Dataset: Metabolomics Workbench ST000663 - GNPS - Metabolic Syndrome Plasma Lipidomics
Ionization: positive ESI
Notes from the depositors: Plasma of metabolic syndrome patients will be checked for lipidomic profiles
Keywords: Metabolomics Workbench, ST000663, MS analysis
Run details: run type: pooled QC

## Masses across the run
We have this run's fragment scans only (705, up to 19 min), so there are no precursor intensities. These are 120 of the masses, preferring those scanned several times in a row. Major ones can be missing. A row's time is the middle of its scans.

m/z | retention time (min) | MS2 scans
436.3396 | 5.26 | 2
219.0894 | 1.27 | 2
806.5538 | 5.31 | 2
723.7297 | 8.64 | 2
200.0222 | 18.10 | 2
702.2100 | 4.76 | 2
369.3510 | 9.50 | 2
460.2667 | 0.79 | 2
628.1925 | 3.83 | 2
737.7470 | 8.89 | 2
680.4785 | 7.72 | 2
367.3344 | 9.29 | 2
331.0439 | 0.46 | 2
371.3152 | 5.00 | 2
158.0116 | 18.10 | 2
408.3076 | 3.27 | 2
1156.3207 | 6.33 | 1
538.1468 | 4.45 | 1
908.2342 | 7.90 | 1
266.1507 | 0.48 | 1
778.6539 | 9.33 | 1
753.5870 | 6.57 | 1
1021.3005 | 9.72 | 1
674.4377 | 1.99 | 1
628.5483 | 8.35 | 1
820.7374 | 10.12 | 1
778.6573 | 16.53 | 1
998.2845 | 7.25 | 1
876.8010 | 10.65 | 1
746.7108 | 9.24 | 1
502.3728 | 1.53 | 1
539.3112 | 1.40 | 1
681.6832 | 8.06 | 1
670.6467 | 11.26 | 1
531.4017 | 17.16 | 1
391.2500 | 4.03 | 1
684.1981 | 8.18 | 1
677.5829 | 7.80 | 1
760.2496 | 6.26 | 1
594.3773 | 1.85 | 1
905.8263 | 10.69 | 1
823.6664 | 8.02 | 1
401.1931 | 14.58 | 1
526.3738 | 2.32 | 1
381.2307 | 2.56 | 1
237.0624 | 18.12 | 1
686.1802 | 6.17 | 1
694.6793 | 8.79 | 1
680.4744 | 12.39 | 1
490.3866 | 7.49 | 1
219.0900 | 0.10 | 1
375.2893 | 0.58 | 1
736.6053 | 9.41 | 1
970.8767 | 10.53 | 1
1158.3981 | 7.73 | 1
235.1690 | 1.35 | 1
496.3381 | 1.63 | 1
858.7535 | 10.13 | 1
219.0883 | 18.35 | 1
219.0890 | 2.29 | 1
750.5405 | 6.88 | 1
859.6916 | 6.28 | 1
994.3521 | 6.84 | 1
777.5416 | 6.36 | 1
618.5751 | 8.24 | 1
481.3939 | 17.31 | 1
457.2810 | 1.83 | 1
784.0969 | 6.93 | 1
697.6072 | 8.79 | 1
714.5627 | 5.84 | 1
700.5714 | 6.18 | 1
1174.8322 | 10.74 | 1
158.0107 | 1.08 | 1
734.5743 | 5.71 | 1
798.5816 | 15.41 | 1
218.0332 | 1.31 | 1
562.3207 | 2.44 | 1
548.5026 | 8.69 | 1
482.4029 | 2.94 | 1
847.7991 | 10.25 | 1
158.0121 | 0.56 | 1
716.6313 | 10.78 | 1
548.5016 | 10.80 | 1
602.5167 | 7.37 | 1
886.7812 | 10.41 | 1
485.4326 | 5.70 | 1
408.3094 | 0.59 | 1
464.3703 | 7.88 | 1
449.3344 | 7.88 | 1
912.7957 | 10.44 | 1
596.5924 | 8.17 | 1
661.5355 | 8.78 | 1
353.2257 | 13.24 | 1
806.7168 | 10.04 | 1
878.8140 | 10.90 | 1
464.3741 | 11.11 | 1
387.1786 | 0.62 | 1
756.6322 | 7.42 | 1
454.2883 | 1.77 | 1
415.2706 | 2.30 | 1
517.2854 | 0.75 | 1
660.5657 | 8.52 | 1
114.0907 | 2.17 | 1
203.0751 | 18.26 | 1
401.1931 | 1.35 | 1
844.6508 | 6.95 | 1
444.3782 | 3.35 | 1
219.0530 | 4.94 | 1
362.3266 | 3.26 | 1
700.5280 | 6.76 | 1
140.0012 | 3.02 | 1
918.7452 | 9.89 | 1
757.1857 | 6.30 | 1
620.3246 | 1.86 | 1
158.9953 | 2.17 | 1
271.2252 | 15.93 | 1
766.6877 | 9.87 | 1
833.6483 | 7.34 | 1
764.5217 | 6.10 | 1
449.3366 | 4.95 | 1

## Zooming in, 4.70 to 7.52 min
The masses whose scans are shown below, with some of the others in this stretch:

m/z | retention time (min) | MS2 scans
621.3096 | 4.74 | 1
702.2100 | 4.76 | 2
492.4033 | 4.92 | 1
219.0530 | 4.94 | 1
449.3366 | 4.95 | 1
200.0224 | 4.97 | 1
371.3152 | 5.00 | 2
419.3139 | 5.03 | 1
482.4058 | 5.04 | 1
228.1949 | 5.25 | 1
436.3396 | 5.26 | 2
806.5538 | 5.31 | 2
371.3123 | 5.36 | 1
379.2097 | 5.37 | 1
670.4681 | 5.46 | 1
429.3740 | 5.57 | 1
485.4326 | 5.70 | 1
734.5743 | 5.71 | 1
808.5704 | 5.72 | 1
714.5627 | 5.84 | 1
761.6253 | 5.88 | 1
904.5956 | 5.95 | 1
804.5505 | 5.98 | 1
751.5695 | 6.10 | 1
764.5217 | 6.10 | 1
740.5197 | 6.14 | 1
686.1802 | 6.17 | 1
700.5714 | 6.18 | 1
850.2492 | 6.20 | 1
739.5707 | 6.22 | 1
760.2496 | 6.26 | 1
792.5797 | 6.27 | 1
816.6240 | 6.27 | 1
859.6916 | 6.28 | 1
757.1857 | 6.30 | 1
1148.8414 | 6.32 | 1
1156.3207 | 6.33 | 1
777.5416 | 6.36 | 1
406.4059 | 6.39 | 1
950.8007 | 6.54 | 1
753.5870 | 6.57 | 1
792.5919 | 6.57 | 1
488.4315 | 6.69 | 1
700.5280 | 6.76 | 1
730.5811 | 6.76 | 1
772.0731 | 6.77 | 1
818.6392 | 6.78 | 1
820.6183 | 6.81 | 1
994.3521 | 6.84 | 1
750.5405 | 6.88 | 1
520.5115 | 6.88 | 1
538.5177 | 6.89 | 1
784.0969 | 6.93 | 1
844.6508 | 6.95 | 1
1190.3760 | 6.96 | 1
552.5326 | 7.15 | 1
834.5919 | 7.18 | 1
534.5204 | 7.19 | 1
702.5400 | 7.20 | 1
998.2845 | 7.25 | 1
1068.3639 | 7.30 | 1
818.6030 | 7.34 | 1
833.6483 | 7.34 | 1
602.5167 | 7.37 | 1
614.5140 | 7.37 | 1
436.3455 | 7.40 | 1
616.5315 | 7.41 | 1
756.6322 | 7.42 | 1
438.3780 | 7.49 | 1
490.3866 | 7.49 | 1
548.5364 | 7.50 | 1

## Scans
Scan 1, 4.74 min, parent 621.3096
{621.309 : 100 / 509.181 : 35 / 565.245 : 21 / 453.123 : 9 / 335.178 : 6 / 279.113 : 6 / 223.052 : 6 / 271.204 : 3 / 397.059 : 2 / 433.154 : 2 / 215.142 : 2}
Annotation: Likely formula C33H50O7P2 ([M+H]+, ion C33H51O7P2+). Likely class: Benzene and substituted derivatives.
Peak assignments: 621.309 C33H51O7P2+ (precursor); 565.245 C29H43O7P2+; 509.181 C25H35O7P2+; 453.123 C21H27O7P2+; 433.154 C19H31O7P2+; 397.059 C17H19O7P2+; 271.204 C19H27O+; 223.052 C11H12O3P+; 215.142 C15H19O+

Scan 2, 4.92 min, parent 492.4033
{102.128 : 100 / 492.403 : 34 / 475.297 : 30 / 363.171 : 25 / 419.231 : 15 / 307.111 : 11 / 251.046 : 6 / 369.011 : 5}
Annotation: Fragments with one fitting formula: 102.128 C6H16N+. Candidate ion formulas, none certain: C30H54NO4+ 0.12.

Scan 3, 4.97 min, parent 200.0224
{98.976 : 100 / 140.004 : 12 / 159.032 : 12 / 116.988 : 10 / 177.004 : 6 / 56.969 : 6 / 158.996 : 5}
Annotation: Likely calcium adduct ion: CaC6H10NO4+.

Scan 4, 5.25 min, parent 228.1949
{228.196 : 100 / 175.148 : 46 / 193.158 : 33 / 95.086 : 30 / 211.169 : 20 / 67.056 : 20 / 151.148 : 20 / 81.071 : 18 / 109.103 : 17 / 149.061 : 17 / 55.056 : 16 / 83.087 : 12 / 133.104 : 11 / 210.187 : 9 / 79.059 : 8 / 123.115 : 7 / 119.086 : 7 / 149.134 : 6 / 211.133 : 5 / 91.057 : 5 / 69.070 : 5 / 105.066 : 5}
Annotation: The ion is C13H26NO2+. Likely class: Fatty Acyls. A better scan would help confirm this.
Peak assignments: 228.196 C13H26NO2+ (precursor); 211.169 C13H23O2+; 193.158 C13H21O+; 175.148 C13H19+; 151.148 C11H19+; 149.134 C11H17+; 119.086 C9H11+; 95.086 C7H11+; 69.070 C5H9+

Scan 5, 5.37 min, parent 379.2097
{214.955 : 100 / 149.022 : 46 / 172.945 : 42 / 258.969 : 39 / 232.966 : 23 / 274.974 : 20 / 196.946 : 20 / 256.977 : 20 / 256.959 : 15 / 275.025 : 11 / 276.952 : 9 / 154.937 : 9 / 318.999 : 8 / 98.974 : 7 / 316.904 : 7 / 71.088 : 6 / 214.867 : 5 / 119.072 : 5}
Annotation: Tentative composition C21H31O6+. This ion alone may not settle the call. Much of the strong signal is not assigned to this ion.

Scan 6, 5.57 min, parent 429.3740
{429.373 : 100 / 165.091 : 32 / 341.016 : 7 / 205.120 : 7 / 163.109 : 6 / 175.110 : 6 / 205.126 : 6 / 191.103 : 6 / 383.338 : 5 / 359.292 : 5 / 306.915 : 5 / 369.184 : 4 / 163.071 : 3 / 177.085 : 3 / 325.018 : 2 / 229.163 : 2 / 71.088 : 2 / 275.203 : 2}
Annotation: The ion is C29H49O2+. A better scan would help confirm this.

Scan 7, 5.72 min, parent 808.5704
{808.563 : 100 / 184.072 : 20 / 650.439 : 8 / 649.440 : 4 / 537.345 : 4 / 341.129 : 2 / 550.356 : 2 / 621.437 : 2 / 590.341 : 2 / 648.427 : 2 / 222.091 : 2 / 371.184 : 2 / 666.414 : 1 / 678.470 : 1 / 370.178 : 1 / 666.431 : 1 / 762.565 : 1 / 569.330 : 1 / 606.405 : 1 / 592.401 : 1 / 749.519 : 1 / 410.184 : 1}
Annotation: Tentative composition C42H83NO11P+.
Structure candidates for C42H82NO11P [M+H]+, most likely first: CCCCCCCCCCCCCCCC(=O)OCC(COP(=O)([O-])OCC[N+](C)(C)C)OC(=O)CCCCCCCC1OOC(CCCCCCCC)O1, p=0.33; CCCCCCCCCCCCCCCC(=O)OCC(COP(=O)(O)OCCN(C)CC)OC(=O)CCCCCCCC1OOC(CCCCCCCC)O1, p=0.03; other, p=0.64
Peak assignments: 808.563 C42H83NO11P+ (precursor); 762.565 C41H81NO9P+; 678.470 C35H69NO9P+; 666.431 C33H65NO10P+; 650.439 C33H65NO9P+; 341.129 C20H22O3P+; 222.091 C15H12NO+; 184.072 C5H15NO4P+

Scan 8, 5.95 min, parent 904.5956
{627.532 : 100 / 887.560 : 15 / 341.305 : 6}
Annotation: Likely formula C47H83O13P ([M+NH4]+, ion C47H87NO13P+). Likely class: Glycerophospholipids.
Peak assignments: 887.560 C47H84O13P+; 627.532 C41H71O4+; 341.305 C21H41O3+

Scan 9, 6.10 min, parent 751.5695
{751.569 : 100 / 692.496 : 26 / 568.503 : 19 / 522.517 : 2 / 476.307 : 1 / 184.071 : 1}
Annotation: [M+Na]+ of SM 36:2;O2, C41H81N2O6P.
Peak assignments: 751.569 C41H81N2NaO6P+ (precursor); 692.496 C38H72NNaO6P+

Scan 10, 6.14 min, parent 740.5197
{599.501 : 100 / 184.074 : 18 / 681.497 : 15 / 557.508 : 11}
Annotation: The ion is C41H75NO8P+.
Peak assignments: 599.501 C39H67O4+; 557.508 C34H70O3P+; 184.074 C5H15NO4P+

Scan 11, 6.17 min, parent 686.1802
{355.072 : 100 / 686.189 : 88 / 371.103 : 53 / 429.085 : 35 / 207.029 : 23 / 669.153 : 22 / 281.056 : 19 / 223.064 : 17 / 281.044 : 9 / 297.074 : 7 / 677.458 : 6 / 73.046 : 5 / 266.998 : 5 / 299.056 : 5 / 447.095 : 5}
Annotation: Likely siloxane background ion. A better scan would help confirm this.

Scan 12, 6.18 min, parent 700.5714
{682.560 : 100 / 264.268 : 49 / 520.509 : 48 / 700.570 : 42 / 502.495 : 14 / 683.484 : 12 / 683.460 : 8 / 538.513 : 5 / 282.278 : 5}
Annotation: hexosylceramide; HexCer 18:1;O2/16:0; C40H77NO8; [M+H]+.
Peak assignments: 700.570 C40H78NO8+ (precursor); 682.560 C40H76NO7+; 520.509 C34H66NO2+; 502.495 C34H64NO+; 282.278 C18H36NO+; 264.268 C18H34N+

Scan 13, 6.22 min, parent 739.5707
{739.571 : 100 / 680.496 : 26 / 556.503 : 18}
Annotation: Probably SM 35:1;O2, C40H81N2O6P, as [M+Na]+.
Peak assignments: 739.571 C40H81N2NaO6P+ (precursor); 680.496 C37H72NNaO6P+

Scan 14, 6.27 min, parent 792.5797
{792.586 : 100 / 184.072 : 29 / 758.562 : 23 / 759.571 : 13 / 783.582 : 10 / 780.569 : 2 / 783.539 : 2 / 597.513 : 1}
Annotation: Tentative composition C46H81NO7P+. The selected precursor is its M+2 isotope peak.

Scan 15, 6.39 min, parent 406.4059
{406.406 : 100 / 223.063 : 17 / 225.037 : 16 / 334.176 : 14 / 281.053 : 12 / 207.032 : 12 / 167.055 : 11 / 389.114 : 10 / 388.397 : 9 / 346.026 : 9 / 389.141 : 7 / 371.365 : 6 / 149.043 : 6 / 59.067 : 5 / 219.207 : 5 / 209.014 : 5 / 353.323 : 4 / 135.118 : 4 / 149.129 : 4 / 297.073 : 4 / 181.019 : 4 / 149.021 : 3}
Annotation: Precursor loses H2O to 388.397. Fragments with one fitting formula: 135.118 C10H15+.

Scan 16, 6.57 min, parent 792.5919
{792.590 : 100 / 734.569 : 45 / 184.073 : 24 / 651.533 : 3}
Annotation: Lipid: PC O-38:6 (C46H82NO7P, [M+H]+).
Peak assignments: 792.590 C46H83NO7P+ (precursor); 184.073 C5H15NO4P+

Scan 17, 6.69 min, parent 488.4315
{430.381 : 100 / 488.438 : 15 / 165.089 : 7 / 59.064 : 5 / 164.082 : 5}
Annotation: Unknown.

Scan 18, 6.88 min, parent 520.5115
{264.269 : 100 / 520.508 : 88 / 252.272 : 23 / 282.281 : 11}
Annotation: Probably Cer 34:1;O2, C34H67NO3, as [M+H-H2O]+.
Peak assignments: 520.508 C34H66NO2+ (precursor); 282.281 C18H36NO+; 264.269 C18H34N+

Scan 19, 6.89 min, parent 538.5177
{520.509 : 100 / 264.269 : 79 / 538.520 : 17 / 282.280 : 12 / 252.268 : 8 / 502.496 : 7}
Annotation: Level 3: Cer 18:1;O2/16:0 | C34H67NO3 | [M+H]+.
Peak assignments: 538.520 C34H68NO3+ (precursor); 520.509 C34H66NO2+; 502.496 C34H64NO+; 282.280 C18H36NO+; 264.269 C18H34N+; 252.268 C17H34N+

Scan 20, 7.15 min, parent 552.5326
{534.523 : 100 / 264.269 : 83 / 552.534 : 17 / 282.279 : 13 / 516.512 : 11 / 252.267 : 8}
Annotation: Level 3: Cer 18:1;O2/17:0 | C35H69NO3 | [M+H]+.
Peak assignments: 552.534 C35H70NO3+ (precursor); 534.523 C35H68NO2+; 516.512 C35H66NO+; 282.279 C18H36NO+; 264.269 C18H34N+; 252.267 C17H34N+

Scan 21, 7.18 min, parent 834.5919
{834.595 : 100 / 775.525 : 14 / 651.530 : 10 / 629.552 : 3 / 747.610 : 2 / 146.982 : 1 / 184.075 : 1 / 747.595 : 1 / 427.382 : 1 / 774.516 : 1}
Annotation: Tentative composition C46H86NNaO8P+. Likely class: Glycerophospholipids.
Peak assignments: 834.595 C46H86NNaO8P+ (precursor); 775.525 C43H77NaO8P+; 747.595 C42H84O8P+; 184.075 C12H10NO+; 146.982 C2H5NaO4P+

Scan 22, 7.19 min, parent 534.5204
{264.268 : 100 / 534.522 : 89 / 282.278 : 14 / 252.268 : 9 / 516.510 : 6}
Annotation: Comes out with scan 20, and the two masses fit one molecule, C35H69NO3, as [M+H]+ there and [M+H-H2O]+ here. The ion is then C35H68NO2+.
Peak assignments: 534.522 C35H68NO2+ (precursor); 282.278 C18H36NO+; 264.268 C18H34N+; 252.268 C17H34N+

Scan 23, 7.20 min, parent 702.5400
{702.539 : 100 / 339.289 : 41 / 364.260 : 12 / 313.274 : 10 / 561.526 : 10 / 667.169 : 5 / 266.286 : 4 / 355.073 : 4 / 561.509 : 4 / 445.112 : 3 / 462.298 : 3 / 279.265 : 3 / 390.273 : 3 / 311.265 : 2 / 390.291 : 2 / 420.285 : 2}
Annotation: Likely formula C39H76NO7P ([M+H]+, ion C39H77NO7P+). Likely class: Glycerophospholipids.
Peak assignments: 702.539 C39H77NO7P+ (precursor); 561.526 C37H69O3+; 462.298 C23H45NO6P+; 420.285 C21H43NO5P+; 364.260 C18H39NO4P+; 339.289 C21H39O3+; 313.274 C19H37O3+

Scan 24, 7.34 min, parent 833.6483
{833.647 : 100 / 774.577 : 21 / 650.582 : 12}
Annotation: [M+Na]+ of SM 42:3;O2, C47H91N2O6P.
Peak assignments: 833.647 C47H91N2NaO6P+ (precursor); 774.577 C44H82NNaO6P+

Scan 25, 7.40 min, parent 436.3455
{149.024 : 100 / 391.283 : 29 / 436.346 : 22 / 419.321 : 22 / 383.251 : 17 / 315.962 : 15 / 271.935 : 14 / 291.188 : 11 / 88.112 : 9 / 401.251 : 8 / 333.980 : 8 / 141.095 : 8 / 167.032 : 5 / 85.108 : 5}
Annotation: Precursor loses NH3 to 419.321. Fragments with one fitting formula: 88.112 C5H14N+.

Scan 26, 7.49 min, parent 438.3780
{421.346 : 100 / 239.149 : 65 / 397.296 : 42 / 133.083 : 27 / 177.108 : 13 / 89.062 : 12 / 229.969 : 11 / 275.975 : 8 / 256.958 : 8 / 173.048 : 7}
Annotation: Tentative composition C23H52NO6+. This spectrum alone may not be enough to confirm it.

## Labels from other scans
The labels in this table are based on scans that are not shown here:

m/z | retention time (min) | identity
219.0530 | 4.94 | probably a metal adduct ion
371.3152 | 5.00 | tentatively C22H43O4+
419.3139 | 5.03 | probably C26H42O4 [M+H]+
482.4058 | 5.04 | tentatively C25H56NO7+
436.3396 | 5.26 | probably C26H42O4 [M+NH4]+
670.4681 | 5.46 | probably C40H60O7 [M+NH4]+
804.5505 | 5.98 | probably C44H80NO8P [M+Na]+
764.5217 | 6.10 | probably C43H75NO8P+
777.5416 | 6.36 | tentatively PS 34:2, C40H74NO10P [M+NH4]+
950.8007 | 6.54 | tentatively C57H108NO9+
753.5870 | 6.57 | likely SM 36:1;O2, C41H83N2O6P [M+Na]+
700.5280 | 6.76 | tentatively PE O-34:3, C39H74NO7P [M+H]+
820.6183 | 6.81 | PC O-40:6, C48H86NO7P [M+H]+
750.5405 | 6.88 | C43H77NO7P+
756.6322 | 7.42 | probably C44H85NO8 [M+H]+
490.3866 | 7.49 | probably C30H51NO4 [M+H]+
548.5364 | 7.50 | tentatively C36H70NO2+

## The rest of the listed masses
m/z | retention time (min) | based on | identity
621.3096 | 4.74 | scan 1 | probably C33H50O7P2 [M+H]+
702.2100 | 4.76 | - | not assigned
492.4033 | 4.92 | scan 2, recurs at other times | not assigned (perhaps background, or a peak's tail)
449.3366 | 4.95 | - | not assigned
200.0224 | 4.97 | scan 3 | probably a calcium adduct ion
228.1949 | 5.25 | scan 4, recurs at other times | probably C13H26NO2+ (perhaps background, or a peak's tail)
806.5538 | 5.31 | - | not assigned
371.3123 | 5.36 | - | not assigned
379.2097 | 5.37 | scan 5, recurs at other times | tentatively C21H31O6+ (the spectrum may be mixed) (perhaps background, or a peak's tail)
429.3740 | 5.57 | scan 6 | probably C29H49O2+
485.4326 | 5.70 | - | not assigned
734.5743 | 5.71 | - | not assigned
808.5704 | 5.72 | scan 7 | tentatively C42H83NO11P+
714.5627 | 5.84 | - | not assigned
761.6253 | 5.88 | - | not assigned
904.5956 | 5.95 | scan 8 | probably C47H83O13P [M+NH4]+
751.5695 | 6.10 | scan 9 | SM 36:2;O2, C41H81N2O6P [M+Na]+
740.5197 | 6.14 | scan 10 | C41H75NO8P+
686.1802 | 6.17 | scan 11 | probably a siloxane background ion
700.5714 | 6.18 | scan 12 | HexCer 18:1;O2/16:0, C40H77NO8 [M+H]+
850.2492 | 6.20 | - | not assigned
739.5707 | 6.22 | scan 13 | likely SM 35:1;O2, C40H81N2O6P [M+Na]+
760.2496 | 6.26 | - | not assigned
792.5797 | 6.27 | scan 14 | perhaps an isotope peak of C46H81NO7P+
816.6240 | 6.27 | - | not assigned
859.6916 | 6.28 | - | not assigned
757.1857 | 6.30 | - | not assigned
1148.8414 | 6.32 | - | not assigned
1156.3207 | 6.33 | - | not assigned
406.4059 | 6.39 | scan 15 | not assigned
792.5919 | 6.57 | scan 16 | PC O-38:6, C46H82NO7P [M+H]+
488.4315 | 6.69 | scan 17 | not assigned
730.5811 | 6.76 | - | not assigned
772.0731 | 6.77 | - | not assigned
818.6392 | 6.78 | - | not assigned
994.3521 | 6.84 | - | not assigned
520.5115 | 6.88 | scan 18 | likely Cer 34:1;O2, C34H67NO3 [M+H-H2O]+
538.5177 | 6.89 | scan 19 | Cer 18:1;O2/16:0, C34H67NO3 [M+H]+
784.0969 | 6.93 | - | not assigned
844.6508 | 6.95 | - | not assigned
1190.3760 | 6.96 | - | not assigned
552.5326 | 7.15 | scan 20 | Cer 18:1;O2/17:0, C35H69NO3 [M+H]+
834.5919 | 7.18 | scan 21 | tentatively C46H86NNaO8P+
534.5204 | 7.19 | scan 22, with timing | probably [M+H-H2O]+ of the molecule that gives 552.5326 (Cer 18:1;O2/17:0)
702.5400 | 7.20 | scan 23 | probably C39H76NO7P [M+H]+
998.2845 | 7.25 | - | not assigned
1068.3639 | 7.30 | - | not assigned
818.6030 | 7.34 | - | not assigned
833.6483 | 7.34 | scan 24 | SM 42:3;O2, C47H91N2O6P [M+Na]+
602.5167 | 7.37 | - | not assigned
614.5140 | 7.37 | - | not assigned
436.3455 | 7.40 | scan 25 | not assigned
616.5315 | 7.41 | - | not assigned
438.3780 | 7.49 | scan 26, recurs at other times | tentatively C23H52NO6+ (perhaps background, or a peak's tail)

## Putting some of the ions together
- At 7.15 min, 2 masses probably come from one molecule, Cer 18:1;O2/17:0 (C35H69NO3): 552.5326 [M+H]+ and 534.5204 [M+H-H2O]+.